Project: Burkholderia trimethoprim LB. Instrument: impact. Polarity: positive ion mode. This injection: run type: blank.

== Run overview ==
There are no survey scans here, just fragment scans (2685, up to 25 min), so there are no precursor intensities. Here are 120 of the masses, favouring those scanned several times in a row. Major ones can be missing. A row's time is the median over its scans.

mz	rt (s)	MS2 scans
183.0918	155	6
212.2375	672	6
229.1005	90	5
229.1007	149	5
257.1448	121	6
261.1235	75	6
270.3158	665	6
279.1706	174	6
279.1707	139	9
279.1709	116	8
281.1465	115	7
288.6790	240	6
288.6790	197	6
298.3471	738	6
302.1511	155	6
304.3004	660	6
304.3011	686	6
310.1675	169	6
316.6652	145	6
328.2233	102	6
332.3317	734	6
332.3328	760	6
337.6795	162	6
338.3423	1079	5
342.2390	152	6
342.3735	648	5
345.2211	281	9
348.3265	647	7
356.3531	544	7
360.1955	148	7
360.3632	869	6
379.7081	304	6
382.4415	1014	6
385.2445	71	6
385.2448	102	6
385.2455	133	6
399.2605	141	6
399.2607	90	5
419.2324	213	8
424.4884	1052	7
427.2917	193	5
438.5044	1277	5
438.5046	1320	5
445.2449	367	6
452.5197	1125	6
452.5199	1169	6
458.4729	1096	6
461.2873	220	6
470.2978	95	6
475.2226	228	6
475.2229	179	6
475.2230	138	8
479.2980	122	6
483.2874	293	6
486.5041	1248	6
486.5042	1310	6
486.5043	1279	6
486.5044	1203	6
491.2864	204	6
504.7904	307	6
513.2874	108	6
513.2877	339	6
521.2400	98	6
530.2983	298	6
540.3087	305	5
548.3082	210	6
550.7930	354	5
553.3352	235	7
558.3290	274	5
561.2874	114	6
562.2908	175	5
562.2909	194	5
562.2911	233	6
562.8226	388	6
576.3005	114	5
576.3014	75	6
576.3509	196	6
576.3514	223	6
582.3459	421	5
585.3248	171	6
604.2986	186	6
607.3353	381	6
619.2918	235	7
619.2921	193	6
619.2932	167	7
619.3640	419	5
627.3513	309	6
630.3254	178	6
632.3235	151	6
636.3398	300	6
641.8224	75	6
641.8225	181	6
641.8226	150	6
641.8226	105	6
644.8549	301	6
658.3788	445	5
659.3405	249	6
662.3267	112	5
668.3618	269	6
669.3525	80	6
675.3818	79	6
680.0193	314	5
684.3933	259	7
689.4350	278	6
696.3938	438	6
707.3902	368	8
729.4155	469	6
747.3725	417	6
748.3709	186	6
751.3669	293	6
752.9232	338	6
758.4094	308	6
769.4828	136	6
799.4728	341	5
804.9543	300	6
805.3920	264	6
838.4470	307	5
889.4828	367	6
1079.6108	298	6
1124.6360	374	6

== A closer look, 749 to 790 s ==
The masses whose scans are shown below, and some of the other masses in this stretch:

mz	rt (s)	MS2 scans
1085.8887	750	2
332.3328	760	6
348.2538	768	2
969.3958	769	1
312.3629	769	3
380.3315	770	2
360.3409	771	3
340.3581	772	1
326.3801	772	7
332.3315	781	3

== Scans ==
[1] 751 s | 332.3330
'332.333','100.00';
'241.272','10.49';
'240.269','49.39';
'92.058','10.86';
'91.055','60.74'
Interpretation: [M]+ of C23H42N: Benzyl-dimethyl-tetradecylammonium, CCCCCCCCCCCCCC[N+](C)(C)Cc1ccccc1, or an isomer much like it. Likely class: Benzene and substituted derivatives.
Assigned peaks:
- 332.333 precursor
- 240.269 C16H34N+
- 91.055 C7H7+

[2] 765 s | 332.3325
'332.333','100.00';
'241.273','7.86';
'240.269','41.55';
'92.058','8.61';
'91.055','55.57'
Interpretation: [M]+ of C23H42N: Benzyl-dimethyl-tetradecylammonium, CCCCCCCCCCCCCC[N+](C)(C)Cc1ccccc1, or an isomer much like it. Likely class: Benzene and substituted derivatives.
Assigned peaks:
- 332.333 precursor
- 240.269 C16H34N+
- 91.055 C7H7+

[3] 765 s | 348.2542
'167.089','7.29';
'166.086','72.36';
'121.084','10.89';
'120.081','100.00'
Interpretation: Level 2: N-Dodecanoylphenylalanine | C21H33NO3 | [M+H]+ | CCCCCCCCCCCC(=O)NC(Cc1ccccc1)C(=O)O Chain, branch and double-bond positions are not determined.
Assigned peaks:
- 166.086 C9H12NO2+

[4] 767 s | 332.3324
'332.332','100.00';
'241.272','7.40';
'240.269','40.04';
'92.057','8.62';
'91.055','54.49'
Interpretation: [M]+ of C23H42N: Benzyl-dimethyl-tetradecylammonium, CCCCCCCCCCCCCC[N+](C)(C)Cc1ccccc1, or an isomer much like it.
Assigned peaks:
- 332.332 precursor
- 240.269 C16H34N+
- 91.055 C7H7+

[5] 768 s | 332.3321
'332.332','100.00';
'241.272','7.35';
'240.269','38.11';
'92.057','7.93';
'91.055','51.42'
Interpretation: [M]+ of C23H42N: Benzyl-dimethyl-tetradecylammonium, CCCCCCCCCCCCCC[N+](C)(C)Cc1ccccc1, or an isomer much like it. Likely class: Benzene and substituted derivatives.
Assigned peaks:
- 332.332 precursor
- 240.269 C16H34N+
- 91.055 C7H7+

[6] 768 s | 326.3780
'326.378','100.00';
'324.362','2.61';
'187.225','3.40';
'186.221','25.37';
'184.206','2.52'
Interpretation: Composition C22H48N+; not identified further. Likely class: Organonitrogen compounds.
Assigned peaks:
- 326.378 precursor
- 186.221 C12H28N+
- 184.206 C12H26N+

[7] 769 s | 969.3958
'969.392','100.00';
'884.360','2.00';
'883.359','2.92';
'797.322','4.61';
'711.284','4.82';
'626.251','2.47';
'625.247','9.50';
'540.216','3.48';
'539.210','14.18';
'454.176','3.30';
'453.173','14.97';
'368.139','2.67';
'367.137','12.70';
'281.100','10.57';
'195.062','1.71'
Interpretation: Ion C44H66NaO22+, likely [M+Na]+ of C44H66O22; structure open.
Chance of each structure for C44H66O22 [M+Na]+:
- 18% CC1CC(=O)OC(C)CC(=O)OC(C)CC(=O)OC(C)CC(=O)OC(C)CC(=O)OC(C)CC(=O)OC(C)CC(=O)OC(C)CC(=O)OC(C)CC(=O)OC(C)CC(=O)OC(C)CC(=O)O1 (in silico)
- 82% none of these
Assigned peaks:
- 969.392 precursor
- 540.216 C24H37NaO12+•
- 539.210 C24H36NaO12+
- 367.137 C16H24NaO8+
- 281.100 C12H18NaO6+
- 195.062 C8H12NaO4+

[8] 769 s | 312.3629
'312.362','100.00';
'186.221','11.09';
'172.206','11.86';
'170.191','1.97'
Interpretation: Ion C21H46N+, likely [M]+ of C21H46N; structure open. Likely class: Organonitrogen compounds.
Chance of each structure for C21H46N [M]+:
- 42% decyl-dimethyl-nonylazanium, CCCCCCCCCC[N+](C)(C)CCCCCCCCC
- 58% none of these
Assigned peaks:
- 312.362 precursor
- 186.221 C12H28N+
- 172.206 C11H26N+
- 170.191 C11H24N+

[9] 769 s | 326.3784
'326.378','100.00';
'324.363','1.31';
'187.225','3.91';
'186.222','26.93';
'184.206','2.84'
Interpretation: [M]+ of C22H48N: Didecyl-dimethylammonium, CCCCCCCCCC[N+](C)(C)CCCCCCCCCC, or an isomer much like it. Likely class: Organonitrogen compounds.
Assigned peaks:
- 326.378 precursor
- 186.222 C12H28N+
- 184.206 C12H26N+

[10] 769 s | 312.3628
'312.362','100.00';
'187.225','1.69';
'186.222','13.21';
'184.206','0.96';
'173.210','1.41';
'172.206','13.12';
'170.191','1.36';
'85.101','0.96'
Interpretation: Composition C21H46N+; not identified further. Likely class: Organonitrogen compounds.
Assigned peaks:
- 312.362 precursor
- 186.222 C12H28N+
- 184.206 C12H26N+
- 172.206 C11H26N+
- 85.101 C6H13+

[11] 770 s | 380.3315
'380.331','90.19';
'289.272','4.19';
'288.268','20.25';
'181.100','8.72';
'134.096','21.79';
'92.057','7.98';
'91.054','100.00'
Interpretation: Ion C27H42N+, likely [M]+ of C27H42N; structure open. Likely class: Benzene and substituted derivatives.
Chance of each structure for C27H42N [M]+:
- 48% dibenzyl-dodecyl-methylazanium, CCCCCCCCCCCC[N+](C)(Cc1ccccc1)Cc1ccccc1
- 52% none of these
Assigned peaks:
- 380.331 precursor
- 288.268 C20H34N+
- 134.096 C9H12N+
- 91.054 C7H7+

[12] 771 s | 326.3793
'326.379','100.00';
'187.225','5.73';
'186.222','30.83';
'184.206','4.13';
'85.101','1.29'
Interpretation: [M]+ of C22H48N: Didecyl-dimethylammonium, CCCCCCCCCC[N+](C)(C)CCCCCCCCCC, or an isomer much like it. Likely class: Organonitrogen compounds.
Assigned peaks:
- 326.379 precursor
- 186.222 C12H28N+
- 184.206 C12H26N+
- 85.101 C6H13+

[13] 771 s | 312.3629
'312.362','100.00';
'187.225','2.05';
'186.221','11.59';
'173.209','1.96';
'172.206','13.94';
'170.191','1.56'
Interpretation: Ion C21H46N+, likely [M]+ of C21H46N; structure open. Likely class: Organonitrogen compounds.
Chance of each structure for C21H46N [M]+:
- 42% decyl-dimethyl-nonylazanium, CCCCCCCCCC[N+](C)(C)CCCCCCCCC
- 58% none of these
Assigned peaks:
- 312.362 precursor
- 186.221 C12H28N+
- 172.206 C11H26N+
- 170.191 C11H24N+

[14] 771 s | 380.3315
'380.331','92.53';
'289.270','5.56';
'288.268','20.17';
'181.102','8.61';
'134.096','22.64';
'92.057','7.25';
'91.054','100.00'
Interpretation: Ion C27H42N+, likely [M]+ of C27H42N; structure open. Likely class: Benzene and substituted derivatives.
Chance of each structure for C27H42N [M]+:
- 48% dibenzyl-dodecyl-methylazanium, CCCCCCCCCCCC[N+](C)(Cc1ccccc1)Cc1ccccc1
- 52% none of these
Assigned peaks:
- 380.331 precursor
- 288.268 C20H34N+
- 181.102 C14H13+
- 134.096 C9H12N+
- 91.054 C7H7+

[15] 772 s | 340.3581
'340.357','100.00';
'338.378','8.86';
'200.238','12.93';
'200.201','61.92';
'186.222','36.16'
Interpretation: Composition C22H46NO+; not identified further.
Assigned peaks:
- 340.357 precursor
- 200.238 C13H30N+
- 200.201 C12H26NO+
- 186.222 C12H28N+

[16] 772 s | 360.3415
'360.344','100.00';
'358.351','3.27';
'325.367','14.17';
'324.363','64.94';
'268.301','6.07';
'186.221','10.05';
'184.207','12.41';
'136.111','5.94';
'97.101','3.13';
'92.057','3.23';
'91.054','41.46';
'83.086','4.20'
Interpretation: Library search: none. No confident formula. Low-mass fragments fit 136.111 C9H14N+, 91.054 C7H7+.

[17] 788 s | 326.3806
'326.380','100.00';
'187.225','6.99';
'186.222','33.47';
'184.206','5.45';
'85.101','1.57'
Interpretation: [M]+ of C22H48N: Didecyl-dimethylammonium, CCCCCCCCCC[N+](C)(C)CCCCCCCCCC, or an isomer much like it.
Assigned peaks:
- 326.380 precursor
- 186.222 C12H28N+
- 184.206 C12H26N+
- 85.101 C6H13+

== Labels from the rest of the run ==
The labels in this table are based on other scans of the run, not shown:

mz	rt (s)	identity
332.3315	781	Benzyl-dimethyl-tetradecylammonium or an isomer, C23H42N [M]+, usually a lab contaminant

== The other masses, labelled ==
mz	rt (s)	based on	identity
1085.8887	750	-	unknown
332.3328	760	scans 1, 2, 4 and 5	Benzyl-dimethyl-tetradecylammonium or an isomer, C23H42N [M]+, usually a lab contaminant
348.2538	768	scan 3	putatively N-Dodecanoylphenylalanine or an isomer, C21H33NO3 [M+H]+
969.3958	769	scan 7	probably C44H66O22 [M+Na]+
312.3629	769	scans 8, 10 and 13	probably C21H46N [M]+
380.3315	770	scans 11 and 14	probably C27H42N [M]+
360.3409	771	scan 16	unknown
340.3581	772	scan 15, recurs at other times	C22H46NO+ (perhaps background, or a peak's tail)
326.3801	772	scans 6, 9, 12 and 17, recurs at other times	Didecyl-dimethylammonium or an isomer, C22H48N [M]+, usually a lab contaminant (perhaps background, or a peak's tail)